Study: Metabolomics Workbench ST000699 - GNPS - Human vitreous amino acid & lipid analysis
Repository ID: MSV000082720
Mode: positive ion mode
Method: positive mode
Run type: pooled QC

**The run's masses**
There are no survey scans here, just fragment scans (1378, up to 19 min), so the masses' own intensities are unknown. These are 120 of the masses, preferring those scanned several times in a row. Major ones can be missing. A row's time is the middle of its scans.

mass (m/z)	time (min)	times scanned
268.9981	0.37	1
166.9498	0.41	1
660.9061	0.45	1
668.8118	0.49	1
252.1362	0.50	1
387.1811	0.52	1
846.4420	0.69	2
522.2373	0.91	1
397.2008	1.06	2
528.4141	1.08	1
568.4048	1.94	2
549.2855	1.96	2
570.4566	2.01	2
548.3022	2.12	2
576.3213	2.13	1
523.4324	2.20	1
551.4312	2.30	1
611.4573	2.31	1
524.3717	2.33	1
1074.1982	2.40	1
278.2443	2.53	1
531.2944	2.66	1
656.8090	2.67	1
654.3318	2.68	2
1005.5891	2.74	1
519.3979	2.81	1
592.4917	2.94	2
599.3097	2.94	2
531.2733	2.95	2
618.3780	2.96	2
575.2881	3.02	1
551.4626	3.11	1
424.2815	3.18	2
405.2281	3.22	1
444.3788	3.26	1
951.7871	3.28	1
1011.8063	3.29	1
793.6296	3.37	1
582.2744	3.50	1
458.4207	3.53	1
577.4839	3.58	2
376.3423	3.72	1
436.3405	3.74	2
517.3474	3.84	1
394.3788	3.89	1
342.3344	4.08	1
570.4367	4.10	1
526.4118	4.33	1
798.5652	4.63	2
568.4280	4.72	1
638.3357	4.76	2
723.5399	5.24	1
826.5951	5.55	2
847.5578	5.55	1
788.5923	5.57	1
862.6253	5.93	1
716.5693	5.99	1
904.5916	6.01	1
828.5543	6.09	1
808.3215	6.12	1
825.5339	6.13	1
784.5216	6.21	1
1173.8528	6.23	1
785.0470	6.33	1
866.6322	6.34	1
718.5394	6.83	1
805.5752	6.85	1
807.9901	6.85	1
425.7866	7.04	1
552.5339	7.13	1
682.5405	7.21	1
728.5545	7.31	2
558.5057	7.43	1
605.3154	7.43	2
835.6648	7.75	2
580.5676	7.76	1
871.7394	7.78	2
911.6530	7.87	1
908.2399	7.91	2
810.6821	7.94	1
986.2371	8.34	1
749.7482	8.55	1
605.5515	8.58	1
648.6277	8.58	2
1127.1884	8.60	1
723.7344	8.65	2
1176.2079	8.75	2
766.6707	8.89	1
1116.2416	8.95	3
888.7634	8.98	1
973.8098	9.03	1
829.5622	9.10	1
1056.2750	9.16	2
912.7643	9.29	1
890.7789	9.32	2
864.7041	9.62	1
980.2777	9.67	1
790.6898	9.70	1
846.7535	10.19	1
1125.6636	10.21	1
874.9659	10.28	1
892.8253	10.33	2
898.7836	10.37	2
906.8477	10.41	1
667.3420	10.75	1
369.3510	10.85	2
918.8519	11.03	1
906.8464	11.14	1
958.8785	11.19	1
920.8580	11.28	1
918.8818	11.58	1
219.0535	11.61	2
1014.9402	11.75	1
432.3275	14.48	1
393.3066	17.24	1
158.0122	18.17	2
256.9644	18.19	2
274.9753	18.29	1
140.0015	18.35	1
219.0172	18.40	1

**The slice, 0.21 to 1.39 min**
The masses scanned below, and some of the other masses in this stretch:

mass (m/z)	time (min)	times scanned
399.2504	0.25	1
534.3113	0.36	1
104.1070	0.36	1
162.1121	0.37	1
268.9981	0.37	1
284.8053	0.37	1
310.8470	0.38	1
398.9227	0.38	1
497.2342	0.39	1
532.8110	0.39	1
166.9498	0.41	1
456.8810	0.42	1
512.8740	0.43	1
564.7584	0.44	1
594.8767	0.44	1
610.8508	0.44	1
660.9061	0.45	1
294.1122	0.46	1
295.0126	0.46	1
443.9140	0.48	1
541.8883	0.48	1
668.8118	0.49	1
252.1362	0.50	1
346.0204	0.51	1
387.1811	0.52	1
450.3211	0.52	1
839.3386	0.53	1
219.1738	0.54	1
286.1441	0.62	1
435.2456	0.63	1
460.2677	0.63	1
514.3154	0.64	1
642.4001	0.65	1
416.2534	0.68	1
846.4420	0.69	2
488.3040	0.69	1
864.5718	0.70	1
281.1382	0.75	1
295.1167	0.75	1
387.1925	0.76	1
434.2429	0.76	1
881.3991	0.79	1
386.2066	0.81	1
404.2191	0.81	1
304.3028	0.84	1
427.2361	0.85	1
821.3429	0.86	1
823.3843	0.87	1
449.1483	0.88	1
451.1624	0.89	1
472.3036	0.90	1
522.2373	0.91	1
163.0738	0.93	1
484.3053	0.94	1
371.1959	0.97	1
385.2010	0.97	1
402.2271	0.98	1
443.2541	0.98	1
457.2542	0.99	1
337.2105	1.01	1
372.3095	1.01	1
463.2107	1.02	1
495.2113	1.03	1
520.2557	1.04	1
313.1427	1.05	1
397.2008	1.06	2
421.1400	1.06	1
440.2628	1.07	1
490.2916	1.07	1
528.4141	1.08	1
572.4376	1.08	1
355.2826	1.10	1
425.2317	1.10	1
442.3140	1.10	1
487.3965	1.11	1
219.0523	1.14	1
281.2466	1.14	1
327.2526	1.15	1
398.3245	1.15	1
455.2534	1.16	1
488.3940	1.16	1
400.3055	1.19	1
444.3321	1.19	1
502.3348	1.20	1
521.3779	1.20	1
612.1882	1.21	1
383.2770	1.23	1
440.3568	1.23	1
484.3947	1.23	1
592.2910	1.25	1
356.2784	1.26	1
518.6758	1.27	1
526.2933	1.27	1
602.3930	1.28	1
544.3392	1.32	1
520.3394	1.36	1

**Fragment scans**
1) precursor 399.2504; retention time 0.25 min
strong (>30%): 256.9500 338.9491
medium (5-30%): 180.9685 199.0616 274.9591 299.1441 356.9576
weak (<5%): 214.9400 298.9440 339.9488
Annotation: Best ion formula, uncertain: C18H40O7P+. This scan alone may not settle the call. Some main peaks are unassigned, so the spectrum may be mixed.

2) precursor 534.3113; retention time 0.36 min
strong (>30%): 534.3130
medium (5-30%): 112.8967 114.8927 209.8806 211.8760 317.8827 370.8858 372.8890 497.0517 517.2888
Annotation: Losses from the precursor: NH3 to 517.2888.

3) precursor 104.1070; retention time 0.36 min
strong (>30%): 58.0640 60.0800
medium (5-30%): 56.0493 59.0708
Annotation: Small ions: 60.0800 C3H10N+.

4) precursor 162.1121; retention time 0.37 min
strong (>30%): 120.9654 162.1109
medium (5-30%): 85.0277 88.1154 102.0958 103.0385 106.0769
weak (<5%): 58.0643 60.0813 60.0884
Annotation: Losses from the precursor: C3H9N to 103.0385. Small ions: 103.0385 C4H7O3+, 60.0813 C3H10N+, 58.0643 C3H8N+.

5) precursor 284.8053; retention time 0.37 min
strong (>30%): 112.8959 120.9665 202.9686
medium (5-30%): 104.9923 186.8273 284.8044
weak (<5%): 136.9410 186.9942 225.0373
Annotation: Likely inorganic or metal-containing ion. (p = 0.80)

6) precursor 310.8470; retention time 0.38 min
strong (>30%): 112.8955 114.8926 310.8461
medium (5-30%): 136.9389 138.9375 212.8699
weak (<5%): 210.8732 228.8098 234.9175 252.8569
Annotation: Likely inorganic or metal-containing ion. (p = 0.80)

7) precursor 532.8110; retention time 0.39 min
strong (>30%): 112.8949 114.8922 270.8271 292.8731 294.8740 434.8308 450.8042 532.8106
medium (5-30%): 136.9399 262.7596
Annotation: Likely inorganic or metal-containing ion. (p = 0.80)

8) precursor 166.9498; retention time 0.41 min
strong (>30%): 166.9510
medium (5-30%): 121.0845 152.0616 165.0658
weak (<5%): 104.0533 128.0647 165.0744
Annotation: Best ion formula, uncertain: C5HClNaO3+. This scan alone may not settle the call.

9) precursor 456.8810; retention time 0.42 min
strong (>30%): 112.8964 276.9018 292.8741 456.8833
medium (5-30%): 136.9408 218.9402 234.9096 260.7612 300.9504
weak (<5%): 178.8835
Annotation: Likely inorganic or metal-containing ion. (p = 0.80)

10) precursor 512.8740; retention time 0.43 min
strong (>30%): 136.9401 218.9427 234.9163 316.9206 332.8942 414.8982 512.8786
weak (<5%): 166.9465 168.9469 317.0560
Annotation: Likely inorganic or metal-containing ion. (p = 0.80)

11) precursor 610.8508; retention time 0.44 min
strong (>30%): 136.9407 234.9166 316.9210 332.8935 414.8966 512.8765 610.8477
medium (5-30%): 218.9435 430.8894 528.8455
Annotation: Likely inorganic or metal-containing ion. (p = 0.80)

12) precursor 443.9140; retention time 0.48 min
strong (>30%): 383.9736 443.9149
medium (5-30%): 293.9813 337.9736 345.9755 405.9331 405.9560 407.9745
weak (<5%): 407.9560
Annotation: Likely inorganic or metal-containing ion. (p = 0.80)

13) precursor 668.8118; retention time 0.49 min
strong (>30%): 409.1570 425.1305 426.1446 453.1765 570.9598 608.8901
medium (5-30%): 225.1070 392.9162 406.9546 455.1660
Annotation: Likely inorganic or metal-containing ion. This scan alone may not settle the call. (p = 0.61)

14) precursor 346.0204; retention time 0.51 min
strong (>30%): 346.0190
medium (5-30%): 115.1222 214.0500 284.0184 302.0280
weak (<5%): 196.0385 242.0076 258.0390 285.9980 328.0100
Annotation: Likely metal adduct ion. (p = 0.65)

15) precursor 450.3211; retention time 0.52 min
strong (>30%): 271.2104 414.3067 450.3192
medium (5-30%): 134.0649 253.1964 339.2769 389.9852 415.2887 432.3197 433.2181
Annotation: Ion formula C26H44NO5+; adduct and structure open.

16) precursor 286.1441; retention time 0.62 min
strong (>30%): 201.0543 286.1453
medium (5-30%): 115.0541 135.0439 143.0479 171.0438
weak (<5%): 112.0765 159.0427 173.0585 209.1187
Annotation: Neutral formula C17H19NO3 ([M+H]+); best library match Piperine, SMILES O=C(C=CC=Cc1ccc2c(c1)OCO2)N1CCCCC1. (Alkaloids and derivatives).
Fragment ions:
  m/z 112.0765 C6H10NO+ from *C(=O)N1CCCCC1
  m/z 115.0541 C9H7+
  m/z 135.0439 C8H7O2+
  m/z 171.0438 C11H7O2+
  m/z 201.0543 C12H9O3+ from *C(=O)C=CC=Cc1ccc2c(c1)OCO2
  m/z 286.1453 precursor

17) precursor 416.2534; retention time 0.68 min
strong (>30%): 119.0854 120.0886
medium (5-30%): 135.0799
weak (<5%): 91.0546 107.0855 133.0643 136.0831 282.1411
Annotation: Ranked ion formulas (unconfirmed): C23H34N3O4+ 0.20. Small ions: 119.0854 C9H11+.

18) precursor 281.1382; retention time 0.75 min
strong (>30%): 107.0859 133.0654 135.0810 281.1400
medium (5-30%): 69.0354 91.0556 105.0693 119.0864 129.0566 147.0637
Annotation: Ion formula C15H21O5+; adduct and structure open. (p = 0.99).
Fragment ions:
  m/z 105.0693 C8H9+
  m/z 107.0859 C8H11+
  m/z 119.0864 C9H11+
  m/z 133.0654 C9H9O+
  m/z 135.0810 C9H11O+
  m/z 281.1400 precursor

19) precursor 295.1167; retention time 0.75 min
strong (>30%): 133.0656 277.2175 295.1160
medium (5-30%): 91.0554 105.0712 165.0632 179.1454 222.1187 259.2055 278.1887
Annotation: Ion formula C15H19O6+; adduct and structure open. This scan alone may not settle the call.

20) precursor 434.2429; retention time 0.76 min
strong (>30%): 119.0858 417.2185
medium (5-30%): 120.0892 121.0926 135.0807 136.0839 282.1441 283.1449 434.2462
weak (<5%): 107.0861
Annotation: Losses from the precursor: NH3 to 417.2185. Small ions: 119.0858 C9H11+.

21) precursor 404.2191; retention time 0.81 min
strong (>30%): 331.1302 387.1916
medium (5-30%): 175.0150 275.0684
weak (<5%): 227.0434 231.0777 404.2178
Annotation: Likely metal adduct ion. (p = 0.57)

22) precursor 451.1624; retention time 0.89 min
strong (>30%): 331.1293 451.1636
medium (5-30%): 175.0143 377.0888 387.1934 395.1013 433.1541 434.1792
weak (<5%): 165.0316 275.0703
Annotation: Ranked ion formulas (unconfirmed): C21H28N2O7P+ 0.52. Top candidate: [M+H]+ of C21H27N2O7P. Under C21H28N2O7P+: assigned ions: 433.1541 C21H26N2O6P+, 395.1013 C17H20N2O7P+, 377.0888 C17H18N2O6P+, 275.0703 C18H11O3+, 165.0316 C5H10O4P+. Losses from the precursor: H2O to 433.1541, C4H8 to 395.1013.

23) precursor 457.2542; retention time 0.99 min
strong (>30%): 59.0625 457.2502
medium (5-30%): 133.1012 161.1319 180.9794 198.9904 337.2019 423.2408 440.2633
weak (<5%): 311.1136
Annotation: Small ions: 133.1012 C10H13+.

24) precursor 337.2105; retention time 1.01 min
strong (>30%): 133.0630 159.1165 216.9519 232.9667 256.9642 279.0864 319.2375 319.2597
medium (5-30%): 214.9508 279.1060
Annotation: Small ions: 159.1165 C12H15+.

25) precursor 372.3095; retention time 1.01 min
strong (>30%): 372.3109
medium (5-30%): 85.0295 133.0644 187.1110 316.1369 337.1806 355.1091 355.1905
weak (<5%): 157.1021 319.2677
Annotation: Ion formula C21H42NO4+; adduct and structure open.

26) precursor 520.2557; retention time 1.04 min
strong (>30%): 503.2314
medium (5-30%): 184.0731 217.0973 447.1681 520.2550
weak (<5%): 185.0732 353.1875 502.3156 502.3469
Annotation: Ranked ion formulas (unconfirmed): C28H39KN3O4+ 0.85. Top candidate: [M+K]+ of C28H39N3O4. Under C28H39KN3O4+: assigned ions: 503.2314 C28H36KN2O4+, 447.1681 C24H28KN2O4+, 217.0973 C12H13N2O2+. Losses from the precursor: NH3 to 503.2314.

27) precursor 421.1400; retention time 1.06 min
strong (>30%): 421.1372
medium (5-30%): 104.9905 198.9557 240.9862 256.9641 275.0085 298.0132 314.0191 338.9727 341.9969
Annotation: Best ion formula, uncertain: C23H26KO5+. Another ion of the same compound would help confirm this.

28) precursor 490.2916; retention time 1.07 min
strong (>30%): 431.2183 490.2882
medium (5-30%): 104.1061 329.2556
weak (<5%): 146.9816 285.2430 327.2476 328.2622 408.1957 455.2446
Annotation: A weak lead: LPC 14:0, C22H46NO7P, [M+Na]+. (p = 0.51).
Fragment ions:
  m/z 104.1061 C5H14NO+
  m/z 146.9816 C2H5NaO4P+
  m/z 285.2430 C17H33O3+
  m/z 431.2183 C19H37NaO7P+
  m/z 490.2882 precursor

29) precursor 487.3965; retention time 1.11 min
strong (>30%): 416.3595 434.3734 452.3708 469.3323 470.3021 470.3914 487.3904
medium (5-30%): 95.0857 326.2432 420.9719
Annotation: Small ions: 95.0857 C7H11+.

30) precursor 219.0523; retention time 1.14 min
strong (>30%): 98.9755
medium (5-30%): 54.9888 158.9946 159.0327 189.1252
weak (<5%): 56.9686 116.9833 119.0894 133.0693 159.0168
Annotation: Likely metal adduct ion. (p = 0.60)

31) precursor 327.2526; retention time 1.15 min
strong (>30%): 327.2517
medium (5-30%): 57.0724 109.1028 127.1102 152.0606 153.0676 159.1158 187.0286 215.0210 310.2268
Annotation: Best ion formula, uncertain: C19H35O4+. Possibly formed in the source.

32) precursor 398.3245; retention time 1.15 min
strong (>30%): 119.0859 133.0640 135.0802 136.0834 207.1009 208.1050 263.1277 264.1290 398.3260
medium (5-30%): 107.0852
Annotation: Best ion formula, uncertain: C23H44NO4+.

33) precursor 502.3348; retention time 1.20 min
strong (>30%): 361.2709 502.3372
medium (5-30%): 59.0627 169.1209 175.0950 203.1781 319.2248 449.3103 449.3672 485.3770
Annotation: Best ion formula, uncertain: C26H48NO8+. The call may need more than this one scan.

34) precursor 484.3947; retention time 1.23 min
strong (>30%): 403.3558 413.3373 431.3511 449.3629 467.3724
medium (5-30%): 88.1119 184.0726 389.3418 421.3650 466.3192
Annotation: Best ion formula, uncertain: C28H54NO5+. (p = 0.69).
Fragment ions:
  m/z 389.3418 C26H45O2+
  m/z 403.3558 C27H47O2+
  m/z 431.3511 C28H47O3+
  m/z 449.3629 C28H49O4+
  m/z 467.3724 C28H51O5+

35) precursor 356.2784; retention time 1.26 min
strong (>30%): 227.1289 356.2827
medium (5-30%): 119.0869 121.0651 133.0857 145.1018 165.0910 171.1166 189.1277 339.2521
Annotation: Ion formula C20H38NO4+; adduct and structure open. (p = 1.00).
Fragment ions:
  m/z 119.0869 C9H11+
  m/z 121.0651 C8H9O+
  m/z 145.1018 C11H13+
  m/z 165.0910 C10H13O2+
  m/z 171.1166 C13H15+
  m/z 189.1277 C13H17O+
  m/z 227.1289 C12H19O4+
  m/z 339.2521 C20H35O4+
  m/z 356.2827 precursor

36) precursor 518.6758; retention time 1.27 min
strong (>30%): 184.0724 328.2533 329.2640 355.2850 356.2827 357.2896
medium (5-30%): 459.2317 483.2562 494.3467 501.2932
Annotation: Not annotated.

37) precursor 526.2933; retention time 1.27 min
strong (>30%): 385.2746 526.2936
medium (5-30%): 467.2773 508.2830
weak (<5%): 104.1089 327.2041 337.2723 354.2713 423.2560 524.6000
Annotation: Level 3: LPE 22:6 | C27H44NO7P | [M+H]+.
Fragment ions:
  m/z 337.2723 C21H37O3+
  m/z 385.2746 C25H37O3+
  m/z 423.2560 C27H35O4+
  m/z 467.2773 C25H42NO5P+•
  m/z 508.2830 C27H43NO6P+
  m/z 526.2936 precursor

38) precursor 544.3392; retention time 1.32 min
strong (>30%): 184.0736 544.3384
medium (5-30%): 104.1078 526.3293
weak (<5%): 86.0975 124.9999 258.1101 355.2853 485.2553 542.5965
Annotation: LPC 20:4, C28H50NO7P, [M+H]+; lysophosphatidylcholine by its class-specific fragments.
Fragment ions:
  m/z 86.0975 C5H12N+
  m/z 104.1078 C5H14NO+
  m/z 124.9999 C2H6O4P+
  m/z 184.0736 C5H15NO4P+
  m/z 526.3293 C28H49NO6P+
  m/z 544.3384 precursor

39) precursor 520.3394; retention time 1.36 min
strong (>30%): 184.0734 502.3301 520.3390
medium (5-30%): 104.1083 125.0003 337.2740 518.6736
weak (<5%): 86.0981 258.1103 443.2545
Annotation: lysophosphatidylcholine; LPC 18:2; C26H50NO7P; [M+H]+.
Fragment ions:
  m/z 125.0003 C2H6O4P+
  m/z 184.0734 C5H15NO4P+
  m/z 258.1103 C8H21NO6P+
  m/z 337.2740 C21H37O3+
  m/z 443.2545 C23H40O6P+
  m/z 502.3301 C26H49NO6P+
  m/z 520.3390 precursor

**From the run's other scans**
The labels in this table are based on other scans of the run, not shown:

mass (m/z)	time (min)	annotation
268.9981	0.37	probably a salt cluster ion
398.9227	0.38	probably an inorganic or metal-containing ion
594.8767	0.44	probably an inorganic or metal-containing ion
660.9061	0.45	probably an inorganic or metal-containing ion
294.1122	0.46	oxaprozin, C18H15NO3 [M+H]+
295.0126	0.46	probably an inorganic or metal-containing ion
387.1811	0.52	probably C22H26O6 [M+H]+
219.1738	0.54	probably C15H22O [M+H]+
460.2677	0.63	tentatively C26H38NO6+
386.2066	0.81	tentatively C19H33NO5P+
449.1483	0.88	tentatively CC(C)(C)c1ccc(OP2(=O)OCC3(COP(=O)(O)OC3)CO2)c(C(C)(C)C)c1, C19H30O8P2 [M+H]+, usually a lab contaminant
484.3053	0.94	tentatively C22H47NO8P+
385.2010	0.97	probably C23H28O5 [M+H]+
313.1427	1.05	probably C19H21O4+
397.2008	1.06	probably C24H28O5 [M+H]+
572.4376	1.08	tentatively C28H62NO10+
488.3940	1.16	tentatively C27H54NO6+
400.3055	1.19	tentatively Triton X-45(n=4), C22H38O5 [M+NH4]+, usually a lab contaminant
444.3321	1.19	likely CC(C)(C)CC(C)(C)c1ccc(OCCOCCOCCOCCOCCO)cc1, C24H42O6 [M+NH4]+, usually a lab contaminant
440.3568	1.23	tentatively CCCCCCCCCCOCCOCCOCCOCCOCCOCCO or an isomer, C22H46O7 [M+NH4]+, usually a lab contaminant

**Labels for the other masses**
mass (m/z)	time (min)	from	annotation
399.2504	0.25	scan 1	tentatively C18H40O7P+ (the spectrum may be mixed)
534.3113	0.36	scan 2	not assigned
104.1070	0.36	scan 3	not assigned
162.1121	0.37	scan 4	not assigned
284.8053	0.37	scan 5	probably an inorganic or metal-containing ion
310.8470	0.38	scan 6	probably an inorganic or metal-containing ion
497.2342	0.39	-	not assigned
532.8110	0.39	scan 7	probably an inorganic or metal-containing ion
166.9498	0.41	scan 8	tentatively C5HClNaO3+
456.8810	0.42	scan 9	probably an inorganic or metal-containing ion
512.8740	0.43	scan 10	probably an inorganic or metal-containing ion
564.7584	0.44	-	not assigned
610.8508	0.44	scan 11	probably an inorganic or metal-containing ion
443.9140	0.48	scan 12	probably an inorganic or metal-containing ion
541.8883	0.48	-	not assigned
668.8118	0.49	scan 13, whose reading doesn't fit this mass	not assigned
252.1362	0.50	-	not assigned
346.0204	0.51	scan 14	probably a metal adduct ion
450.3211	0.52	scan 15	probably C26H44NO5+
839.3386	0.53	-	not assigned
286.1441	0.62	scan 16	putatively Piperine, C17H19NO3 [M+H]+
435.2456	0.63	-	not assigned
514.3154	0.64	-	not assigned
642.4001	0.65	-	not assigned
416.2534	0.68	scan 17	not assigned
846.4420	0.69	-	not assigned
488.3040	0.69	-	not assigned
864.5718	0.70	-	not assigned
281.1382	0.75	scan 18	C15H21O5+
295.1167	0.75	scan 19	probably C15H19O6+
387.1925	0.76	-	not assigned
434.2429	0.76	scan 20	not assigned
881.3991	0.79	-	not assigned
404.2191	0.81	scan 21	probably a metal adduct ion
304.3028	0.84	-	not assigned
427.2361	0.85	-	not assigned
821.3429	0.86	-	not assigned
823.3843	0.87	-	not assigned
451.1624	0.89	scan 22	not assigned
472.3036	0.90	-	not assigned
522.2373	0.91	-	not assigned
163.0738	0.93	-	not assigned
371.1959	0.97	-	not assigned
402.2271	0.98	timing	probably [M+NH4]+ of the molecule that gives 385.2010 (C23H28O5)
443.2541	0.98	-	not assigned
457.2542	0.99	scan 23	not assigned
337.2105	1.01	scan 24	not assigned
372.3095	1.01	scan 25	probably C21H42NO4+
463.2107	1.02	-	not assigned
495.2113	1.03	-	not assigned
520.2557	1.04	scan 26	not assigned
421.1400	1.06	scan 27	tentatively C23H26KO5+
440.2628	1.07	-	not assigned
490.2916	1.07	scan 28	tentatively LPC 14:0, C22H46NO7P [M+Na]+
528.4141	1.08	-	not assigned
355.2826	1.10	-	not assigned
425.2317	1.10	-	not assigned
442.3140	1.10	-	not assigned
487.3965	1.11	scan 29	not assigned
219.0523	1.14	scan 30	probably a metal adduct ion
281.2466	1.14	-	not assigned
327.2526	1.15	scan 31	tentatively C19H35O4+
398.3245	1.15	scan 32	tentatively C23H44NO4+
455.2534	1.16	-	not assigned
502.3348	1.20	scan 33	tentatively C26H48NO8+
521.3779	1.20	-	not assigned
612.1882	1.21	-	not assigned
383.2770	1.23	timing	probably [M+H]+ of the molecule that gives 400.3055 (tentatively Triton X-45(n=4)), usually a lab contaminant
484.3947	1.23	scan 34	tentatively C28H54NO5+
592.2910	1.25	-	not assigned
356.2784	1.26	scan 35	C20H38NO4+
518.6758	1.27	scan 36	not assigned
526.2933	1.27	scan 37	LPE 22:6, C27H44NO7P [M+H]+
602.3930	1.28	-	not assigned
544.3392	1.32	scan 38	LPC 20:4, C28H50NO7P [M+H]+
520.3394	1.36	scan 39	LPC 18:2, C26H50NO7P [M+H]+

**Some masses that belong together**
- At 0.97 min, 2 masses probably come from one molecule, C23H28O5: 385.2010 [M+H]+ and 402.2271 [M+NH4]+.
- At 1.19 min, 2 masses probably come from one molecule, tentatively Triton X-45(n=4) (C22H38O5), usually a lab contaminant: 400.3055 [M+NH4]+ and 383.2770 [M+H]+.